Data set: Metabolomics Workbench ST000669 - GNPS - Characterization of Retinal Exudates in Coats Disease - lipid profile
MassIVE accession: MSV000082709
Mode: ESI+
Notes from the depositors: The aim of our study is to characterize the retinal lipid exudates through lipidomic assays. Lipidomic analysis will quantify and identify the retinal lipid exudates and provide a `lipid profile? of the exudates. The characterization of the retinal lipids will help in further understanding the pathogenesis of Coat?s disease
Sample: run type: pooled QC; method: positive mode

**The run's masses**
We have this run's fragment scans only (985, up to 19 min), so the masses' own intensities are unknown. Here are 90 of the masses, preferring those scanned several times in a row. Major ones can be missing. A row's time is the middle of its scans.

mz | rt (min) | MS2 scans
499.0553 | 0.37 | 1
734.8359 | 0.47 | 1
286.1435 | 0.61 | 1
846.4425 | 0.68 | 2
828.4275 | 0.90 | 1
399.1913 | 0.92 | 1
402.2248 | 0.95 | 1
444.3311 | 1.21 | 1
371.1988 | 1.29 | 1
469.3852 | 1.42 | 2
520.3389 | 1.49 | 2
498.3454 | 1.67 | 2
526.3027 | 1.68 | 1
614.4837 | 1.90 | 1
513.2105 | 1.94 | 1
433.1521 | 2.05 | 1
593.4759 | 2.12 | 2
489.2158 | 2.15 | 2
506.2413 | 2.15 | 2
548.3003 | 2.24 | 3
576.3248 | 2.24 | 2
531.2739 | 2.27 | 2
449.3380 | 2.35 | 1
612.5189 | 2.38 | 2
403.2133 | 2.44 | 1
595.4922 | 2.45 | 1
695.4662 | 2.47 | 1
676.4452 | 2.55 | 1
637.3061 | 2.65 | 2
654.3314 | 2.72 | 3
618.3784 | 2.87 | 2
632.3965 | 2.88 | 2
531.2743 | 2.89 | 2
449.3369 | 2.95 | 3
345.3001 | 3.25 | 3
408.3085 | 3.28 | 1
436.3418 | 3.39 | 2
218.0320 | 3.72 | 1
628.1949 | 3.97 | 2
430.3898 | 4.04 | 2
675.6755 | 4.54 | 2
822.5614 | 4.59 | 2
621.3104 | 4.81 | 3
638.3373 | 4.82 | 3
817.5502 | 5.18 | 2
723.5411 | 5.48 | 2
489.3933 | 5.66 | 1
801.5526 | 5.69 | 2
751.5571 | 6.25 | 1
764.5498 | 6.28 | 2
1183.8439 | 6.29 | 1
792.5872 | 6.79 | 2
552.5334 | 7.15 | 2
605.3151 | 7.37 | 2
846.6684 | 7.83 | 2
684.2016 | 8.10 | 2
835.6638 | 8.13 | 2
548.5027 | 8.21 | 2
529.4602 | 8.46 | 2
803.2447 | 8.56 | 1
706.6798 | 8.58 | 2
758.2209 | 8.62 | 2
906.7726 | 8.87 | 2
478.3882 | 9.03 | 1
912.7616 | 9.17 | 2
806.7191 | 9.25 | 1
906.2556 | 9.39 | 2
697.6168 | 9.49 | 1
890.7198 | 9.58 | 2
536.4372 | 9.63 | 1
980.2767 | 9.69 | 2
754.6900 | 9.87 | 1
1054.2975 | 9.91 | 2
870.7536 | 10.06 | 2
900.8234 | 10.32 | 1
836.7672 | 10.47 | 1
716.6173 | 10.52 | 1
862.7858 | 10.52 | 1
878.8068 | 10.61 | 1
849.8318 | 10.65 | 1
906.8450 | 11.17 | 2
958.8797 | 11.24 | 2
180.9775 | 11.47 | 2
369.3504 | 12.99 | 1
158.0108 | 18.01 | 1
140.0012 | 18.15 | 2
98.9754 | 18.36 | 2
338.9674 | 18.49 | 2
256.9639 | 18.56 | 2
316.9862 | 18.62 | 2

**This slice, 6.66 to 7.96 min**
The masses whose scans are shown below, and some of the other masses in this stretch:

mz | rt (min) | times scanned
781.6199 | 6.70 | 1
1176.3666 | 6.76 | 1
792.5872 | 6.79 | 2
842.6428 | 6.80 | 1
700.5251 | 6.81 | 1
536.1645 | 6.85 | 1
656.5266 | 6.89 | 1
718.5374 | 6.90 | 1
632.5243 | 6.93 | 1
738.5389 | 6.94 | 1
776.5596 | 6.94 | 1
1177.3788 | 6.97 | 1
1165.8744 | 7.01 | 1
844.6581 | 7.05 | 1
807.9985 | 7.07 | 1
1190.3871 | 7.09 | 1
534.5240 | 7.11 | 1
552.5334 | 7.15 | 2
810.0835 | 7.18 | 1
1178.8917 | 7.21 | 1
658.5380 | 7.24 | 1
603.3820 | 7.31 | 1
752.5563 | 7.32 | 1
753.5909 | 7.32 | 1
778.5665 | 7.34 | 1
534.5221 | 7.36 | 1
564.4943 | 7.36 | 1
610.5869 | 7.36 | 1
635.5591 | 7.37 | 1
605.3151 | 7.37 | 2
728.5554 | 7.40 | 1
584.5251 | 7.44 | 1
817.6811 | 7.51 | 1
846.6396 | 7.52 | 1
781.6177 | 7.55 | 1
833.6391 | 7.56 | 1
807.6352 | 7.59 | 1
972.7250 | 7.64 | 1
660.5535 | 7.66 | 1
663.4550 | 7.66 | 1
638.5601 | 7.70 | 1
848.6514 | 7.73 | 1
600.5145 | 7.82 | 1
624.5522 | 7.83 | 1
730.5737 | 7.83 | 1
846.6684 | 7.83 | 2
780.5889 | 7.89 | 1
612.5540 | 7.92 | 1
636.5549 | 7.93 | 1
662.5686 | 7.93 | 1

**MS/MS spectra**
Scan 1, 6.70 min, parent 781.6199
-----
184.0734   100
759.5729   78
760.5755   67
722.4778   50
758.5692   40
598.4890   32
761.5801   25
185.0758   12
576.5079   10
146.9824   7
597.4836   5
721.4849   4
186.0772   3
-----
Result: A weak lead: SM 40:4;O2, C45H85N2O6P, [M+H]+.

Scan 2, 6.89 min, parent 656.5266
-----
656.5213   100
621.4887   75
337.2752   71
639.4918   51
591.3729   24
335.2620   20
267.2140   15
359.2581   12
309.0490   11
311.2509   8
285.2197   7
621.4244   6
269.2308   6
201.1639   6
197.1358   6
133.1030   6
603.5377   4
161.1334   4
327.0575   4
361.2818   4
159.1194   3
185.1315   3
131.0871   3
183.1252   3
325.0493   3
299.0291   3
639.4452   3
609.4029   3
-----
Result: Precursor ion composition C41H70NO5+; no structure assigned.
Peak assignments:
  m/z 161.1334 C12H17+
  m/z 185.1315 C14H17+
  m/z 201.1639 C15H21+
  m/z 285.2197 C20H29O+
  m/z 335.2620 C24H33N+•
  m/z 337.2752 C21H37O3+
  m/z 359.2581 C23H35O3+
  m/z 621.4887 C41H65O4+
  m/z 656.5213 C41H70NO5+ precursor

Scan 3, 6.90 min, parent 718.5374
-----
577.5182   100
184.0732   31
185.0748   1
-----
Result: Ion formula C39H77NO8P+; adduct and structure open. Estimated probability 1.00. Class: Glycerophospholipids.
Peak assignments:
  m/z 184.0732 C5H15NO4P+
  m/z 577.5182 C37H69O4+

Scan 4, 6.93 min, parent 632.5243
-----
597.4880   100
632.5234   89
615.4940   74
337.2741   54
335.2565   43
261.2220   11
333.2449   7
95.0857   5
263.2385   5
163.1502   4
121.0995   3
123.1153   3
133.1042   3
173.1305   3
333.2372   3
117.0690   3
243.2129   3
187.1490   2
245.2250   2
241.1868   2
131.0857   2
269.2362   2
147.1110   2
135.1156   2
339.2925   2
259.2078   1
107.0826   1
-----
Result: Ion C39H70NO5+, likely [M+NH4]+ of C39H66O5; structure open. Estimated probability 0.99. Class: Glycerolipids.
Peak assignments:
  m/z 95.0857 C7H11+
  m/z 261.2220 C18H29O+
  m/z 263.2385 C18H31O+
  m/z 335.2565 C21H35O3+
  m/z 337.2741 C21H37O3+
  m/z 597.4880 C39H65O4+
  m/z 615.4940 C39H67O5+
  m/z 632.5234 C39H70NO5+ precursor

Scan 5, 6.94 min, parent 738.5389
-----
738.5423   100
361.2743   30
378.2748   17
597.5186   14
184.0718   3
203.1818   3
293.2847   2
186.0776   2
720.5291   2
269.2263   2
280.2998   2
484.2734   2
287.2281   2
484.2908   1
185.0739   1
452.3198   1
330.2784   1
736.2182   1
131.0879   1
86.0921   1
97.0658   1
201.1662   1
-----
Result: Ion formula C42H77NO7P+; adduct and structure open. Estimated probability 1.00. Class: Glycerophospholipids.
Peak assignments:
  m/z 269.2263 C20H29+
  m/z 280.2998 C19H38N+
  m/z 293.2847 C20H37O+
  m/z 361.2743 C23H37O3+
  m/z 378.2748 C19H41NO4P+
  m/z 720.5291 C42H75NO6P+
  m/z 738.5423 C42H77NO7P+ precursor

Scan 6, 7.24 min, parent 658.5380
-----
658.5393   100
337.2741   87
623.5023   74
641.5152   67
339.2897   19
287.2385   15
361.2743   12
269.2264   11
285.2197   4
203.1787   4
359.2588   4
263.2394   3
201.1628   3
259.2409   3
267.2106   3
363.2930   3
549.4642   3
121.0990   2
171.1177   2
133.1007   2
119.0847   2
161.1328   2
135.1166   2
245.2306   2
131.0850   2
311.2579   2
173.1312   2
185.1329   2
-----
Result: Fragments are those of a diacylglycerol. Mass fits DG 18:2_20:4, C41H68O5, as [M+NH4]+.
Peak assignments:
  m/z 203.1787 C15H23+
  m/z 269.2264 C20H29+
  m/z 285.2197 C20H29O+
  m/z 287.2385 C20H31O+
  m/z 337.2741 C21H37O3+
  m/z 339.2897 C21H39O3+
  m/z 359.2588 C23H35O3+
  m/z 361.2743 C23H37O3+
  m/z 623.5023 C41H67O4+
  m/z 641.5152 C41H69O5+
  m/z 658.5393 C41H72NO5+ precursor

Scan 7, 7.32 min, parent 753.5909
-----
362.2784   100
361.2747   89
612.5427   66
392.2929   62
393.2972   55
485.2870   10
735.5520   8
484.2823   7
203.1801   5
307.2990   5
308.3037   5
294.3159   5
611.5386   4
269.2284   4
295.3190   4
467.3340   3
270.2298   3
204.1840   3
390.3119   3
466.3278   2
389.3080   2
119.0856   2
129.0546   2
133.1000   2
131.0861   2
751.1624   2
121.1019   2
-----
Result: Tentative formulas, best first: C43H82N2O6P+, score 0.14. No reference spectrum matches.

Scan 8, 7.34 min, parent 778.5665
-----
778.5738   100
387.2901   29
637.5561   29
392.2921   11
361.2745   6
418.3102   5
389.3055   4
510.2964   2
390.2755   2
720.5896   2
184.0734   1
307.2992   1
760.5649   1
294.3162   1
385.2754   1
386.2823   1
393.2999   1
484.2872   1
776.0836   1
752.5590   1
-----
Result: Ion formula C45H81NO7P+; adduct and structure open. Estimated probability 1.00. Class: Glycerophospholipids.
Peak assignments:
  m/z 184.0734 C5H15NO4P+
  m/z 307.2992 C21H39O+
  m/z 361.2745 C23H37O3+
  m/z 387.2901 C25H39O3+
  m/z 389.3055 C25H41O3+
  m/z 390.2755 C20H41NO4P+
  m/z 510.2964 C27H45NO6P+
  m/z 637.5561 C43H73O3+
  m/z 760.5649 C45H79NO6P+
  m/z 778.5738 C45H81NO7P+ precursor

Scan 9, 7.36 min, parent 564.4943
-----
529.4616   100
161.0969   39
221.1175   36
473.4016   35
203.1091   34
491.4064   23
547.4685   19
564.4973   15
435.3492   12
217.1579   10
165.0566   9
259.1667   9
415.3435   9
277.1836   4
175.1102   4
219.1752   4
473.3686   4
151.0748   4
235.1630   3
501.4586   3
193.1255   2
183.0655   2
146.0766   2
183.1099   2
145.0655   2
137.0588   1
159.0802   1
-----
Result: Ion C35H66NO4+, likely [M+NH4]+ of C35H62O4; structure open. Estimated probability 0.99. Class: Fatty Acyls.
Structure candidates for C35H62O4 [M+NH4]+, most likely first:
  CCCCCCCCCCCCCCCCCCOC(=O)CC(O)c1cc(C(C)(C)C)c(O)c(C(C)(C)C)c1, p=32%
  CCCCCCCCCCCCCCCCCCOC(=O)C(CO)c1cc(C(C)(C)C)c(O)c(C(C)(C)C)c1, p=4%
  CCCCCCCCCCCCCCCCCCOC(=O)C(O)Cc1cc(C(C)(C)C)c(O)c(C(C)(C)C)c1, p=4%
  CCCCCCCCCCCCCCCCCCOC(=O)CCc1cc(C(C)(C)C)c(OO)c(C(C)(C)C)c1, p=4%
  not listed, p=56%
Peak assignments:
  m/z 161.0969 C11H13O+
  m/z 217.1579 C15H21O+
  m/z 221.1175 C13H17O3+
  m/z 435.3492 C27H47O4+
  m/z 491.4064 C31H55O4+
  m/z 529.4616 C35H61O3+
  m/z 547.4685 C35H63O4+
  m/z 564.4973 C35H66NO4+ precursor

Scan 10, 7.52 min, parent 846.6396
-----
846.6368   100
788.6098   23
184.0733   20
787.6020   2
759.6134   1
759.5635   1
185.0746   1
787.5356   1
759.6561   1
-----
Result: [M+H]+ of PC O-42:7, C50H88NO7P (rule-based lipid annotation).
Peak assignments:
  m/z 184.0733 C5H15NO4P+
  m/z 787.6020 C48H84O6P+
  m/z 788.6098 C48H85O6P+•
  m/z 846.6368 C50H89NO7P+ precursor

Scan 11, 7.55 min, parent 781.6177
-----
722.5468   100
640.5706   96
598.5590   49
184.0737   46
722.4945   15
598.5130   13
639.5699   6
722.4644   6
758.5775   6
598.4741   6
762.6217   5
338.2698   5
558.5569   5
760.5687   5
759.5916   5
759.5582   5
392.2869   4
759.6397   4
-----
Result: Ion C43H87N2NaO6P+, likely [M+Na]+ of C43H87N2O6P; structure open. Estimated probability 0.85. Class: Sphingolipids.
Peak assignments:
  m/z 338.2698 C20H36NO3+
  m/z 598.5590 C40H72NO2+
  m/z 640.5706 C42H74NO3+
  m/z 722.5468 C40H78NNaO6P+

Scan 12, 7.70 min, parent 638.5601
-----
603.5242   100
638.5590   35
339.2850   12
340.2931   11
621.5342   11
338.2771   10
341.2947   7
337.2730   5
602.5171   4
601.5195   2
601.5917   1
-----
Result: Best ion formula, uncertain: C39H74NO5+. The selected precursor is its M+2 isotope peak. Estimated probability 0.57.

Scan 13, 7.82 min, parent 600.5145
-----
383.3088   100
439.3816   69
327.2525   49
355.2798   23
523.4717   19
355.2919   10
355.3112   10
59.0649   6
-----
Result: Ion formula C35H70NO6+; adduct and structure open.

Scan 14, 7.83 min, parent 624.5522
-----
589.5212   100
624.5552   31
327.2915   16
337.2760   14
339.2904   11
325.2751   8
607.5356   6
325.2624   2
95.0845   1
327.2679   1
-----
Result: Ion C38H74NO5+, likely [M+NH4]+ of C38H70O5; structure open. Estimated probability 0.98. Class: Glycerolipids.
Peak assignments:
  m/z 325.2751 C20H37O3+
  m/z 339.2904 C21H39O3+
  m/z 589.5212 C38H69O4+
  m/z 624.5552 C38H74NO5+ precursor

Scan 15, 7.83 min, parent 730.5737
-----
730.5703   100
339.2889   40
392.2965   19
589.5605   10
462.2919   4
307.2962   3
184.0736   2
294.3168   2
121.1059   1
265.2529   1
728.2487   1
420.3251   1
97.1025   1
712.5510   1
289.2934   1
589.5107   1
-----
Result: Ion formula C41H81NO7P+; adduct and structure open. Estimated probability 1.00. Class: Glycerophospholipids.
Peak assignments:
  m/z 184.0736 C5H15NO4P+
  m/z 294.3168 C20H40N+
  m/z 339.2889 C21H39O3+
  m/z 392.2965 C27H38NO+
  m/z 730.5703 C41H81NO7P+ precursor

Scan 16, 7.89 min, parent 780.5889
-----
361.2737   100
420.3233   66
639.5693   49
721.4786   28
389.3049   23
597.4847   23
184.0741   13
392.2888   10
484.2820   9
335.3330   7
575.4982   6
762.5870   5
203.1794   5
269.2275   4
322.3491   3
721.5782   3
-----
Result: Ion formula C45H83NO7P+; adduct and structure open. Estimated probability 1.00. Class: Glycerophospholipids.
Peak assignments:
  m/z 184.0741 C5H15NO4P+
  m/z 203.1794 C15H23+
  m/z 269.2275 C20H29+
  m/z 335.3330 C23H43O+
  m/z 361.2737 C23H37O3+
  m/z 389.3049 C25H41O3+
  m/z 484.2820 C25H43NO6P+
  m/z 639.5693 C43H75O3+

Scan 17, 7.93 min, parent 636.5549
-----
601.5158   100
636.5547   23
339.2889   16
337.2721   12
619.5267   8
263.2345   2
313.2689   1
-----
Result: Ion C39H74NO5+, likely [M+NH4]+ of C39H70O5; structure open. Estimated probability 0.99. Class: Glycerolipids.
Peak assignments:
  m/z 337.2721 C21H37O3+
  m/z 339.2889 C21H39O3+
  m/z 601.5158 C39H69O4+
  m/z 619.5267 C39H71O5+
  m/z 636.5547 C39H74NO5+ precursor

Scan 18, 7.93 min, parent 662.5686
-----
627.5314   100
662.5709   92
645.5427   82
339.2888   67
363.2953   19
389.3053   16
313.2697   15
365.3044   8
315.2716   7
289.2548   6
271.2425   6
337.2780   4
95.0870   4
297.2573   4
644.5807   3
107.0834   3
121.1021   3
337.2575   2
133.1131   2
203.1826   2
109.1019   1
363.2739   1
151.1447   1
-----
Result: Ion C41H76NO5+, likely [M+NH4]+ of C41H72O5; structure open. Estimated probability 0.98. Class: Glycerolipids.
Peak assignments:
  m/z 271.2425 C20H31+
  m/z 339.2888 C21H39O3+
  m/z 365.3044 C23H41O3+
  m/z 389.3053 C25H41O3+
  m/z 627.5314 C41H71O4+
  m/z 645.5427 C41H73O5+
  m/z 662.5709 C41H76NO5+ precursor

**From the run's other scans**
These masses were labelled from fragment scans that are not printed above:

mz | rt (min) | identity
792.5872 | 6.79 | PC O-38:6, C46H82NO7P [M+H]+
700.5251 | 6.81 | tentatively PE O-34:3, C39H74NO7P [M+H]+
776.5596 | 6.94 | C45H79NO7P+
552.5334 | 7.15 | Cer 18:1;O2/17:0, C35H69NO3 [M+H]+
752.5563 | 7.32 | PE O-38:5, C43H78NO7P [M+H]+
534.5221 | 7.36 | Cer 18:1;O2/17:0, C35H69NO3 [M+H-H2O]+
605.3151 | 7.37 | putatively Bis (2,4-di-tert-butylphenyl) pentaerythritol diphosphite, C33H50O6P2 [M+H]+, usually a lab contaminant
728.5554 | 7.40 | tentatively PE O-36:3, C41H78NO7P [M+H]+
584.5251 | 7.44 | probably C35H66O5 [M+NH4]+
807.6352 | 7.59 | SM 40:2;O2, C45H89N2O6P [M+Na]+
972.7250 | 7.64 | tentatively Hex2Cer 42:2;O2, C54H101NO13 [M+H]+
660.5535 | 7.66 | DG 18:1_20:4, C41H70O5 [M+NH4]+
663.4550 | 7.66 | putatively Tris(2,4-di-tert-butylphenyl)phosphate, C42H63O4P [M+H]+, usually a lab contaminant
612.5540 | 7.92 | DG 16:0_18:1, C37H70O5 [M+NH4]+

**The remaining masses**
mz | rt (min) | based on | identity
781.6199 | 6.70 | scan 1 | tentatively SM 40:4;O2, C45H85N2O6P [M+H]+
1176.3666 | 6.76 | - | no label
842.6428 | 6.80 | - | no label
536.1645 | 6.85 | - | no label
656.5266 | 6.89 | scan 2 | C41H70NO5+
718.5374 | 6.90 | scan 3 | C39H77NO8P+
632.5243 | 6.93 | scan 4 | probably C39H66O5 [M+NH4]+
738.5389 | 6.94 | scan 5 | C42H77NO7P+
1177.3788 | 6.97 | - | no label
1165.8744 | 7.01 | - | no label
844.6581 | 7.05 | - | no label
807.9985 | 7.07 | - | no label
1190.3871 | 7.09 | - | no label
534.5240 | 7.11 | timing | probably [M+H-H2O]+ of the molecule that gives 552.5334 (Cer 18:1;O2/17:0)
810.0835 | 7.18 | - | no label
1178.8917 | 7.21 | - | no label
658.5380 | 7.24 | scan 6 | DG 18:2_20:4, C41H68O5 [M+NH4]+
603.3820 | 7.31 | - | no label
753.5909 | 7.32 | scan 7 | no label
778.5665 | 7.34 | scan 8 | C45H81NO7P+
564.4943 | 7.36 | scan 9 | probably C35H62O4 [M+NH4]+
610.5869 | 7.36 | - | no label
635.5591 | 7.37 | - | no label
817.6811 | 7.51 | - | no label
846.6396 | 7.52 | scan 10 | PC O-42:7, C50H88NO7P [M+H]+
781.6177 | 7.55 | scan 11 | probably C43H87N2O6P [M+Na]+
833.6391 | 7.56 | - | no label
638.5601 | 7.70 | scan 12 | perhaps an isotope peak of C39H74NO5+
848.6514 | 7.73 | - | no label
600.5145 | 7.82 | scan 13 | probably C35H70NO6+
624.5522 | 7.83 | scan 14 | probably C38H70O5 [M+NH4]+
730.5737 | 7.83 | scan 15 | C41H81NO7P+
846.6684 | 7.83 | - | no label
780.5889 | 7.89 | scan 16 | C45H83NO7P+
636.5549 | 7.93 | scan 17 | probably C39H70O5 [M+NH4]+
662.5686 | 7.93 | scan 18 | probably C41H72O5 [M+NH4]+

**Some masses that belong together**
- At 7.15 min, 2 masses probably come from one molecule, Cer 18:1;O2/17:0 (C35H69NO3): 552.5334 [M+H]+ and 534.5240 [M+H-H2O]+.